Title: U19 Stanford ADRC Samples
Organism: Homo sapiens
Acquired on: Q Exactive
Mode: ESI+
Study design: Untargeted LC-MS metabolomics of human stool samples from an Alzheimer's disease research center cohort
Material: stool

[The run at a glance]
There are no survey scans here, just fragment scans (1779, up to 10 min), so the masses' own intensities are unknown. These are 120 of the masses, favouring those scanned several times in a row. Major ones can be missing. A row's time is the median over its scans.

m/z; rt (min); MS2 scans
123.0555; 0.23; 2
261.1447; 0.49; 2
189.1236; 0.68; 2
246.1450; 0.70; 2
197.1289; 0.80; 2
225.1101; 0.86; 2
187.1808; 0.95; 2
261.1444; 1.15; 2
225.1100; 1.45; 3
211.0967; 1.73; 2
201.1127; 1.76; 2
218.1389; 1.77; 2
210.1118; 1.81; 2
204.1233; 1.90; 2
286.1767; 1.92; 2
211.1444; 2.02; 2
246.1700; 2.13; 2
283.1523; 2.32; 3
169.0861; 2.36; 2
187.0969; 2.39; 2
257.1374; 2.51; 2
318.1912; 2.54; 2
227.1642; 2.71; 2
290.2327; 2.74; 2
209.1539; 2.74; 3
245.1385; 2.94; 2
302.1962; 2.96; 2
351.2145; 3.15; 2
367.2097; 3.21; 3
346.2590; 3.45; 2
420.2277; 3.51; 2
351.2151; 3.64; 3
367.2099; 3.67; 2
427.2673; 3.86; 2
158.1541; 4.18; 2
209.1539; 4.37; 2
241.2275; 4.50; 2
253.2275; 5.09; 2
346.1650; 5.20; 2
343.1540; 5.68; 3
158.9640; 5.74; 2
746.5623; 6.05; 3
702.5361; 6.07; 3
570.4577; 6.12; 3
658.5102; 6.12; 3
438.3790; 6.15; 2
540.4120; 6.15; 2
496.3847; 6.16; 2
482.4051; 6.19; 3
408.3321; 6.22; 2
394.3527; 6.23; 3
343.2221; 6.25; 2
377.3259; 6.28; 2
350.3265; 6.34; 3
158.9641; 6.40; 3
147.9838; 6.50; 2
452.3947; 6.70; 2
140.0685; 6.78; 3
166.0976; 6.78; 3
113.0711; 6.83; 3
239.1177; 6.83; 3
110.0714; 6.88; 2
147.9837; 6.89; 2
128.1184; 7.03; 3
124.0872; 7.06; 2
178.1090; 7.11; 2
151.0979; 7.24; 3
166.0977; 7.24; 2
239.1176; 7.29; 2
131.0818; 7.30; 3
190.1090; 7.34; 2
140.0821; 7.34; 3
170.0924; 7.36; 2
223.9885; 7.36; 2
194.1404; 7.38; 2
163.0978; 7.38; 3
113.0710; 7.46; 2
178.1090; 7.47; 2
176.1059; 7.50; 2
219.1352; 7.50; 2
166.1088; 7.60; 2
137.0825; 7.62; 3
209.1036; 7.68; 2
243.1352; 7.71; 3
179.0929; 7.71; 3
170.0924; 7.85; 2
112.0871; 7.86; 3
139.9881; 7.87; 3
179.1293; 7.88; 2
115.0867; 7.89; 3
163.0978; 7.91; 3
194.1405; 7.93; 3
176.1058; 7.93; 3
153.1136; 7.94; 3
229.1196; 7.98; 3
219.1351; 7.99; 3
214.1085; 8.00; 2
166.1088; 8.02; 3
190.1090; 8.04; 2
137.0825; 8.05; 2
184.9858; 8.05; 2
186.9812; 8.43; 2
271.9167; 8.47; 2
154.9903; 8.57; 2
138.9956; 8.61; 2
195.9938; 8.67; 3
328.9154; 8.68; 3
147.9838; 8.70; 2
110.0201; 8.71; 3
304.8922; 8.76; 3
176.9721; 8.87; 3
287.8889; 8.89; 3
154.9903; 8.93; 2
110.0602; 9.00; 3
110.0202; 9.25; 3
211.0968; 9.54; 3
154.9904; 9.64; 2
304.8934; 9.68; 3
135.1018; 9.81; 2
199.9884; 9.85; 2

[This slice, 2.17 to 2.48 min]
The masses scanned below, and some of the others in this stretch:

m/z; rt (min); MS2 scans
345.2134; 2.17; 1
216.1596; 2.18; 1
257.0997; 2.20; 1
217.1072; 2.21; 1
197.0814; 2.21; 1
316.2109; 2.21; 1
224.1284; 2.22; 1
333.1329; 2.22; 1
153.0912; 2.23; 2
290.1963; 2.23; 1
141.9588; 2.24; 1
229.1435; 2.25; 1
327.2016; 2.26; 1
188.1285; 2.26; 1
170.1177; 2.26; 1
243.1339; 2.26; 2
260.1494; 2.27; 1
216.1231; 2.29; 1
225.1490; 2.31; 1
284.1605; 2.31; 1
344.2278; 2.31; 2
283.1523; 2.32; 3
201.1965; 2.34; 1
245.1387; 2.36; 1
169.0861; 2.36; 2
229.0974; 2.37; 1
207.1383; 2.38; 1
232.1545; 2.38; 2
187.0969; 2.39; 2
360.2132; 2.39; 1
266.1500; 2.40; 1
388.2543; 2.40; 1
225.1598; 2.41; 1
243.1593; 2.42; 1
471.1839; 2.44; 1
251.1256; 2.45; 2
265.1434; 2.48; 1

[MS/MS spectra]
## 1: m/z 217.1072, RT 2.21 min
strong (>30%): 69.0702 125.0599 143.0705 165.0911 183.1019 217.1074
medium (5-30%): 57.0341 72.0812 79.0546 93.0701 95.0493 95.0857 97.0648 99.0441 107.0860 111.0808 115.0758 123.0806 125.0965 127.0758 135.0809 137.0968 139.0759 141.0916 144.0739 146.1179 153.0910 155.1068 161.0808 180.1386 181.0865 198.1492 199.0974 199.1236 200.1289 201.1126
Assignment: Composition C10H17O5+; not identified further.
Peak formulas, by exact mass: 217.1074 C10H17O5+ precursor; 199.0974 C10H15O4+ (H2O lost); 181.0865 C10H13O3+ (2 H2O lost); 161.0808 C7H13O4+ (C3H4O lost); 155.1068 C9H15O2+ (CH2O3 lost); 153.0910 C9H13O2+ (CH2O2 + H2O lost); 143.0705 C7H11O3+ (C3H6O2 lost); 141.0916 C8H13O2+ (C2H4O3 lost); 139.0759 C8H11O2+ (C2H6O3 lost); 137.0968 C9H13O+ (CH4O4 lost); 135.0809 C9H11O+; 127.0758 C7H11O2+ (C3H6O3 lost); 125.0965 C8H13O+ (C2H4O4 lost); 125.0599 C7H9O2+ (C3H8O3 lost); 123.0806 C8H11O+ (C2H6O4 lost); 115.0758 C6H11O2+; 111.0808 C7H11O+; 107.0860 C8H11+; 99.0441 C5H7O2+; 97.0648 C6H9O+; 95.0857 C7H11+; 95.0493 C6H7O+; 93.0701 C7H9+; 79.0546 C6H7+; 69.0702 C5H9+; 57.0341 C3H5O+

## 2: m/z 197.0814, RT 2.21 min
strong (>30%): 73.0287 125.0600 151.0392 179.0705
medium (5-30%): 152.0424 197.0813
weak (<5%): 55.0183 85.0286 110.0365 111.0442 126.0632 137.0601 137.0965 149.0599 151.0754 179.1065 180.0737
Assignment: [M+H]+ of C10H12O4; best candidate, uncertain: beta-Hydroxypropiovanillone, COc1cc(C(=O)CCO)ccc1O. Class: Organooxygen compounds.
Ranked candidates for C10H12O4 [M+H]+: 0.57 beta-Hydroxypropiovanillone, COc1cc(C(=O)CCO)ccc1O; 0.03 3-hydroxy-1-(3-hydroxy-4-methoxyphenyl)propan-1-one, COc1ccc(C(=O)CCO)cc1O; 0.40 other
Peak formulas, by exact mass: 197.0813 C10H13O4+ precursor; 179.0705 C10H11O3+ (H2O lost); 151.0754 C9H11O2+ (CH2O2 lost); 151.0392 C8H7O3+ (C2H6O lost); 125.0600 C7H9O2+ (C3H4O2 lost); 73.0287 C3H5O2+

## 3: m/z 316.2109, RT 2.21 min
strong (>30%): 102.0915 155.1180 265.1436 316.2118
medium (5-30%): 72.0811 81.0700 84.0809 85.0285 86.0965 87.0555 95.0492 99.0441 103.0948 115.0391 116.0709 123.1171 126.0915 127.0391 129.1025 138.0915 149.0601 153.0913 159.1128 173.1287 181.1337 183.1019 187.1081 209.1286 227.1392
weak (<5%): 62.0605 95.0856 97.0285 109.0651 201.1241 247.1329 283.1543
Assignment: Ion formula probably C16H30NO5+. This scan alone may not settle the call.
Peak formulas, by exact mass: 316.2118 C16H30NO5+ precursor; 183.1019 C10H15O3+; 153.0913 C9H13O2+; 149.0601 C9H9O2+; 138.0915 C8H12NO+; 127.0391 C6H7O3+; 126.0915 C7H12NO+; 123.1171 C9H15+; 116.0709 C5H10NO2+; 115.0391 C5H7O3+; 109.0651 C7H9O+; 102.0915 C5H12NO+; 99.0441 C5H7O2+; 97.0285 C5H5O2+; 95.0856 C7H11+; 95.0492 C6H7O+; 86.0965 C5H12N+; 85.0285 C4H5O2+; 84.0809 C5H10N+; 81.0700 C6H9+; 72.0811 C4H10N+; 62.0605 C2H8NO+

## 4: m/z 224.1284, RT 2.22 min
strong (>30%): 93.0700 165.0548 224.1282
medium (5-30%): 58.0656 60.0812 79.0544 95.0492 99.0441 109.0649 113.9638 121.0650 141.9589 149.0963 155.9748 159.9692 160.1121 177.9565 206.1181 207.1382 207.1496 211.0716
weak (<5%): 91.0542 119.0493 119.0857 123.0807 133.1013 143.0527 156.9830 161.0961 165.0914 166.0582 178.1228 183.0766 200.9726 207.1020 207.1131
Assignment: Composition C12H18NO3+; not identified further.
Peak formulas, by exact mass: 224.1282 C12H18NO3+ precursor; 207.1020 C12H15O3+ (NH3 lost); 206.1181 C12H16NO2+ (H2O lost); 178.1228 C11H16NO+ (CH2O2 lost); 165.0914 C10H13O2+ (C2H5NO lost); 165.0548 C9H9O3+ (C3H9N lost); 161.0961 C11H13O+ (CH5NO2 lost); 160.1121 C11H14N+ (CH2O2 + H2O lost); 149.0963 C10H13O+ (C2H5NO2 lost); 133.1013 C10H13+ (C2H5NO3 lost); 123.0807 C8H11O+; 121.0650 C8H9O+; 119.0857 C9H11+; 119.0493 C8H7O+; 109.0649 C7H9O+; 99.0441 C5H7O2+; 95.0492 C6H7O+; 93.0700 C7H9+; 91.0542 C7H7+; 79.0544 C6H7+; 60.0812 C3H10N+; 58.0656 C3H8N+

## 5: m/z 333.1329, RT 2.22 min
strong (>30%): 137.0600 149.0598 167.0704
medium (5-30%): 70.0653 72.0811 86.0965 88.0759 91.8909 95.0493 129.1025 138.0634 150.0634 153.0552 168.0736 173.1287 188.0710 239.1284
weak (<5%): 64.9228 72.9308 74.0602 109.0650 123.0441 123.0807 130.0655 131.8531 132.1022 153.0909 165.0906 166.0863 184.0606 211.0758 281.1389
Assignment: The ion at 167.0704 would be the monomer if this is a proton-bound dimer. Small ions: 173.1287 C8H17N2O2+, 153.0552 C8H9O3+, 137.0600 C8H9O2+, 129.1025 C6H13N2O+, 95.0493 C6H7O+, 88.0759 C4H10NO+, 86.0965 C5H12N+, 72.0811 C4H10N+, 70.0653 C4H8N+.

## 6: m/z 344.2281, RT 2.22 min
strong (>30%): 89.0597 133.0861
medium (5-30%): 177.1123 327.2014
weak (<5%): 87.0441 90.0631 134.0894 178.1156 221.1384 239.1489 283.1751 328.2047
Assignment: Best structure, with high confidence: heptaethylene glycol, OCCOCCOCCOCCOCCOCCOCCO (C14H30O8, [M+NH4]+). Class: Organooxygen compounds.
Ranked candidates for C14H30O8 [M+NH4]+: 0.96 heptaethylene glycol, OCCOCCOCCOCCOCCOCCOCCO; 0.04 other
Peak formulas, by exact mass: 327.2014 C14H31O8+ (NH3 lost); 177.1123 C8H17O4+ from *CCOCCOCCOCCO; 133.0861 C6H13O3+ from *CCOCCOCCO; 89.0597 C4H9O2+ from *CCOCCO

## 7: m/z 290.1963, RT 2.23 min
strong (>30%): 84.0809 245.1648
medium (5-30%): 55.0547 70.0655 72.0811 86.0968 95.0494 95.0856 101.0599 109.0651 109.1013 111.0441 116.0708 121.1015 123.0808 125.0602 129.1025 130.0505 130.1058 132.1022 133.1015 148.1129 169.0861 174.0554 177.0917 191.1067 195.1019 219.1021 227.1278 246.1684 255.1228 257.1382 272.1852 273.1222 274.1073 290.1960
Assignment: Ion formula probably C14H28NO5+.

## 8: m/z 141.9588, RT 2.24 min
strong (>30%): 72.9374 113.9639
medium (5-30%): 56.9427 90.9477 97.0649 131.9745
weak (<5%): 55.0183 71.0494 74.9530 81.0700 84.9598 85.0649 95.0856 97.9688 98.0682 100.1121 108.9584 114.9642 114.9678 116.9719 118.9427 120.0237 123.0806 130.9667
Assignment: Likely inorganic or metal-containing ion.

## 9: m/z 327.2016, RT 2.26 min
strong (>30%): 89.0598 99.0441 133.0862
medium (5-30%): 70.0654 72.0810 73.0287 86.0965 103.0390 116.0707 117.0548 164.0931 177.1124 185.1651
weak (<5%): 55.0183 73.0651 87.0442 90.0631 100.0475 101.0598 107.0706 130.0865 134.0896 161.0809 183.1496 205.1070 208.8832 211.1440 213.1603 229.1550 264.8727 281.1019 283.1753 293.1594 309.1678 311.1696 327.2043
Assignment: Comes out with scan 6, and the two masses fit one molecule, C14H30O8, as [M+NH4]+ there and [M+H]+ here. From this scan alone: Small ions: 164.0931 C7H10N5+, 133.0862 C6H13O3+, 117.0548 C5H9O3+, 116.0707 C5H10NO2+, 103.0390 C4H7O3+, 99.0441 C5H7O2+, 89.0598 C4H9O2+, 86.0965 C5H12N+, 73.0287 C3H5O2+, 72.0810 C4H10N+, 70.0654 C4H8N+.

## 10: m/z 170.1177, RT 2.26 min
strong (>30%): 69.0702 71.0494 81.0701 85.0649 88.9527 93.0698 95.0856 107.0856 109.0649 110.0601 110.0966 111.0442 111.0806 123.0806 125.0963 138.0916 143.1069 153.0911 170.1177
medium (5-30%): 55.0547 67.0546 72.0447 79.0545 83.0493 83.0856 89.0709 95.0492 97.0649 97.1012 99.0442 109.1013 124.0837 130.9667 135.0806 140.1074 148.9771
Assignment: Composition C9H16NO2+; not identified further.
Peak formulas, by exact mass: 170.1177 C9H16NO2+ precursor; 153.0911 C9H13O2+ (NH3 lost); 143.1069 C8H15O2+ (HCN lost); 135.0806 C9H11O+ (H2O + NH3 lost); 125.0963 C8H13O+ (CH3NO lost); 123.0806 C8H11O+ (CH5NO lost); 111.0806 C7H11O+ (C2H5NO lost); 111.0442 C6H7O2+ (C3H9N lost); 109.1013 C8H13+ (CH3NO2 lost); 109.0649 C7H9O+ (C2H7NO lost); 107.0856 C8H11+ (CH5NO2 lost); 99.0442 C5H7O2+ (C4H9N lost); 97.1012 C7H13+ (C2H3NO2 lost); 97.0649 C6H9O+ (C3H7NO lost); 95.0856 C7H11+ (C2H5NO2 lost); 95.0492 C6H7O+ (C3H9NO lost); 93.0698 C7H9+ (C2H7NO2 lost); 85.0649 C5H9O+ (C4H7NO lost); 83.0856 C6H11+ (C3H5NO2 lost); 83.0493 C5H7O+ (C4H9NO lost); 81.0701 C6H9+ (C3H7NO2 lost); 79.0545 C6H7+ (C3H9NO2 lost); 71.0494 C4H7O+ (C5H9NO lost); 69.0702 C5H9+; 67.0546 C5H7+; 55.0547 C4H7+

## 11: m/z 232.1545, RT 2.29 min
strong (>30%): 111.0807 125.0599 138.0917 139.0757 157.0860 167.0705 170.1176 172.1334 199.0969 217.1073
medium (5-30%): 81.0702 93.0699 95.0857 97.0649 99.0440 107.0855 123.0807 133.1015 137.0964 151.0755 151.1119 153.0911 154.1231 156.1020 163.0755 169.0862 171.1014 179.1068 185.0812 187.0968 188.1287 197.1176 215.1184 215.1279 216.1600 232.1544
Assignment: Composition C11H22NO4+; not identified further.
Peak formulas, by exact mass: 232.1544 C11H22NO4+ precursor; 215.1279 C11H19O4+ (NH3 lost); 197.1176 C11H17O3+ (H2O + NH3 lost); 188.1287 C9H18NO3+ (C2H4O lost); 187.0968 C9H15O4+ (C2H7N lost); 179.1068 C11H15O2+ (2 H2O + NH3 lost); 172.1334 C9H18NO2+ (C2H4O2 lost); 171.1014 C9H15O3+ (C2H7NO lost); 170.1176 C9H16NO2+ (C2H6O2 lost); 169.0862 C9H13O3+; 157.0860 C8H13O3+ (C3H9NO lost); 156.1020 C8H14NO2+ (C3H8O2 lost); 154.1231 C9H16NO+ (C2H6O3 lost); 153.0911 C9H13O2+; 151.1119 C10H15O+; 151.0755 C9H11O2+; 139.0757 C8H11O2+; 137.0964 C9H13O+; 133.1015 C10H13+; 125.0599 C7H9O2+; 123.0807 C8H11O+; 111.0807 C7H11O+; 107.0855 C8H11+; 99.0440 C5H7O2+; 97.0649 C6H9O+; 95.0857 C7H11+; 93.0699 C7H9+; 81.0702 C6H9+

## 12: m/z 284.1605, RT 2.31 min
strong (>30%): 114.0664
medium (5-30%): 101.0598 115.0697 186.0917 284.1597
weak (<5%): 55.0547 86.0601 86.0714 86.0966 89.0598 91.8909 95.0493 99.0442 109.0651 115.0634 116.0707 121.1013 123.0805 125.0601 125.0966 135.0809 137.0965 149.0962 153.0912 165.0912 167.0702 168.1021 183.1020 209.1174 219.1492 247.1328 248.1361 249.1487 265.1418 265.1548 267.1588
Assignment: Candidate ion formulas, none certain: C13H22N3O4+ 0.64. Top candidate: [M+H]+ of C13H21N3O4. Assuming C13H22N3O4+: peaks explained: 186.0917 C12H12NO+, 183.1020 C10H15O3+, 114.0664 C4H8N3O+, 101.0598 C5H9O2+.

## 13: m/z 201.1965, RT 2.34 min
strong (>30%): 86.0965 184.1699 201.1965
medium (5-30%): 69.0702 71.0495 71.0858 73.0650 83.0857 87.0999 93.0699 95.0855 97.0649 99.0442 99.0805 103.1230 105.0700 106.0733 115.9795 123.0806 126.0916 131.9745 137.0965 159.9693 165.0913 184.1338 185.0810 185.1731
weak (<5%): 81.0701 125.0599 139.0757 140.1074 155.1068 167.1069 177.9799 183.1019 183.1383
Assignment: C11H25N2O+; most likely C11H24N2O as [M+H]+. No structure assigned.
Peak formulas, by exact mass: 201.1965 C11H25N2O+ precursor; 184.1699 C11H22NO+ (NH3 lost); 105.0700 C8H9+; 103.1230 C5H15N2+ (C6H10O lost); 99.0805 C6H11O+; 97.0649 C6H9O+; 95.0855 C7H11+; 93.0699 C7H9+; 86.0965 C5H12N+; 83.0857 C6H11+; 81.0701 C6H9+; 73.0650 C4H9O+; 71.0858 C5H11+; 71.0495 C4H7O+; 69.0702 C5H9+

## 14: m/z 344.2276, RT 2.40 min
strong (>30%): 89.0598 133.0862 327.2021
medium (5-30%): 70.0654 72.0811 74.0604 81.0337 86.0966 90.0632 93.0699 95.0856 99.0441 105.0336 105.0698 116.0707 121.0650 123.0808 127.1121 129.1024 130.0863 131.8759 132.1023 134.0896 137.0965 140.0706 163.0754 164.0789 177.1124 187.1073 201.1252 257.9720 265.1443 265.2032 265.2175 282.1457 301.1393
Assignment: Composition C14H34NO8+; not identified further. Class: Organooxygen compounds.
Peak formulas, by exact mass: 327.2021 C14H31O8+ (NH3 lost); 177.1124 C8H17O4+; 163.0754 C10H11O2+; 137.0965 C9H13O+; 133.0862 C6H13O3+; 127.1121 C8H15O+; 123.0808 C8H11O+; 121.0650 C8H9O+; 105.0698 C8H9+; 105.0336 C7H5O+; 99.0441 C5H7O2+; 95.0856 C7H11+; 93.0699 C7H9+; 89.0598 C4H9O2+; 81.0337 C5H5O+

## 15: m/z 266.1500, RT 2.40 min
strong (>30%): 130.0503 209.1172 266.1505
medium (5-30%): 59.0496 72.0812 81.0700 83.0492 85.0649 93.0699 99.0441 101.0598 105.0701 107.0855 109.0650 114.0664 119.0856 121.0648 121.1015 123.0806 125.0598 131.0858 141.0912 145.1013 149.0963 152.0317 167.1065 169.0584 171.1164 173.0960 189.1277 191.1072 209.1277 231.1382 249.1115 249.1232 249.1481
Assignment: Ion formula probably C13H20N3O3+.
Peak formulas, by exact mass: 266.1505 C13H20N3O3+ precursor; 249.1481 C13H19N3O2+•; 249.1232 C13H17N2O3+ (NH3 lost); 209.1172 C12H17O3+ (CH3N3 lost); 191.1072 C12H15O2+ (CH5N3O lost); 173.0960 C12H13O+ (CH7N3O2 lost); 167.1065 C10H15O2+ (C3H5N3O lost); 149.0963 C10H13O+; 145.1013 C11H13+; 141.0912 C8H13O2+; 131.0858 C10H11+; 130.0503 C5H8NO3+; 125.0598 C7H9O2+; 123.0806 C8H11O+; 121.1015 C9H13+; 121.0648 C8H9O+; 119.0856 C9H11+; 114.0664 C4H8N3O+; 109.0650 C7H9O+; 107.0855 C8H11+; 105.0701 C8H9+; 101.0598 C5H9O2+; 99.0441 C5H7O2+; 93.0699 C7H9+; 85.0649 C5H9O+; 83.0492 C5H7O+; 81.0700 C6H9+; 72.0812 C4H10N+; 59.0496 C3H7O+

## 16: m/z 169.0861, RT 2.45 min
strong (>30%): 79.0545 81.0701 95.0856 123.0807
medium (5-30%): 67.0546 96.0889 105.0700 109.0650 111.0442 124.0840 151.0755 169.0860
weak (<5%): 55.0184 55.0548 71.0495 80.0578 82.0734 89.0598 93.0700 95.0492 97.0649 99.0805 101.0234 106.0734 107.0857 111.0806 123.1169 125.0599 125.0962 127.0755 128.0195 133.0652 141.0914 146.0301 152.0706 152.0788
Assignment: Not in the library, but it fragments like Terrein (CCCC1CC(=O)C(=O)C1=O) offset by +14.0157 = +CH2. Ion C9H13O3+, neutral C9H12O3. Most simply one more CH2 (methylated form or homolog), position undetermined. Treat the relationship as a lead only.
Peak formulas, by exact mass: 169.0860 C9H13O3+ precursor; 151.0755 C9H11O2+ (H2O lost); 141.0914 C8H13O2+ (CO lost); 133.0652 C9H9O+ (2 H2O lost); 127.0755 C7H11O2+ (C2H2O lost); 125.0599 C7H9O2+ (C2H4O lost); 123.0807 C8H11O+ (CH2O2 lost); 111.0806 C7H11O+ (C2H2O2 lost); 111.0442 C6H7O2+ (C3H6O lost); 109.0650 C7H9O+ (C2H4O2 lost); 107.0857 C8H11+ (CH2O3 lost); 105.0700 C8H9+ (CH2O2 + H2O lost); 97.0649 C6H9O+ (C3H4O2 lost); 95.0856 C7H11+ (C2H2O3 lost); 95.0492 C6H7O+ (C3H6O2 lost); 93.0700 C7H9+ (C2H4O3 lost); 81.0701 C6H9+ (C3H4O3 lost); 79.0545 C6H7+ (C3H6O3 lost); 71.0495 C4H7O+ (C5H6O2 lost); 67.0546 C5H7+; 55.0548 C4H7+; 55.0184 C3H3O+

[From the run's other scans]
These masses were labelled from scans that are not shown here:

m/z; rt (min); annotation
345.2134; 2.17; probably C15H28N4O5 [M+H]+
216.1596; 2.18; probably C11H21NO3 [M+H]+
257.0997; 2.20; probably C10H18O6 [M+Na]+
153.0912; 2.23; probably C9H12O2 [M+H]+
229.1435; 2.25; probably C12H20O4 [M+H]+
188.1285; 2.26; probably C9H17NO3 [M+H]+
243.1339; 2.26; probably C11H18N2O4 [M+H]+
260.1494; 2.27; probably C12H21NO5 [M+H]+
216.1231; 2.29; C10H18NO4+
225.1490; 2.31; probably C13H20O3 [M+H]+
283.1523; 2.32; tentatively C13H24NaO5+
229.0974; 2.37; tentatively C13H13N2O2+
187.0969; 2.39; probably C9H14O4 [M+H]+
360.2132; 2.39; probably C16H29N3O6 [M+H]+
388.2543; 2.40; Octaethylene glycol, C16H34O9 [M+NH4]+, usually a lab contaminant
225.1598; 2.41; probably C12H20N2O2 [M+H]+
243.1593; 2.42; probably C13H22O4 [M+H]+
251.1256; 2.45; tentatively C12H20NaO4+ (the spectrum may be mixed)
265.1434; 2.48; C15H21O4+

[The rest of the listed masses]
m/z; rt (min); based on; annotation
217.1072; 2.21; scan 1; C10H17O5+
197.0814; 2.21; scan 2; tentatively beta-Hydroxypropiovanillone, C10H12O4 [M+H]+
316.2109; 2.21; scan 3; tentatively C16H30NO5+
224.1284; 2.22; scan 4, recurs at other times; C12H18NO3+ (perhaps background, or a peak's tail)
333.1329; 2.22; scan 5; no label
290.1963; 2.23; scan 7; tentatively C14H28NO5+
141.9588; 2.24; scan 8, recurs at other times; probably an inorganic or metal-containing ion (perhaps background, or a peak's tail)
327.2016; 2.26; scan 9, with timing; probably [M+H]+ of the molecule that gives 344.2278 (heptaethylene glycol), usually a lab contaminant
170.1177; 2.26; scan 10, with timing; probably [M+NH4]+ of the molecule that gives 153.0912 (C9H12O2)
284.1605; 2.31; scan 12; no label
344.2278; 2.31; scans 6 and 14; heptaethylene glycol, C14H30O8 [M+NH4]+, usually a lab contaminant
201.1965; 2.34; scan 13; probably C11H24N2O [M+H]+
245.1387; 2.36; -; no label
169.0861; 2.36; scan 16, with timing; probably [M+H-H2O]+ of the molecule that gives 187.0969 (C9H14O4)
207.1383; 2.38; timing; probably [M+H-H2O]+ of the molecule that gives 225.1490 (C13H20O3)
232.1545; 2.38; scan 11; C11H22NO4+
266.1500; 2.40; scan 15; tentatively C13H20N3O3+
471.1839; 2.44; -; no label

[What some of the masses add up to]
- At 2.23 min, 2 masses probably come from one molecule, C9H12O2: 153.0912 [M+H]+ and 170.1177 [M+NH4]+.
- At 2.31 min, 2 masses probably come from one molecule, C13H20O3: 225.1490 [M+H]+ and 207.1383 [M+H-H2O]+.
- At 2.31 min, 2 masses probably come from one molecule, heptaethylene glycol (C14H30O8), usually a lab contaminant: 344.2278 [M+NH4]+ and 327.2016 [M+H]+.
- At 2.39 min, 2 masses probably come from one molecule, C9H14O4: 187.0969 [M+H]+ and 169.0861 [M+H-H2O]+.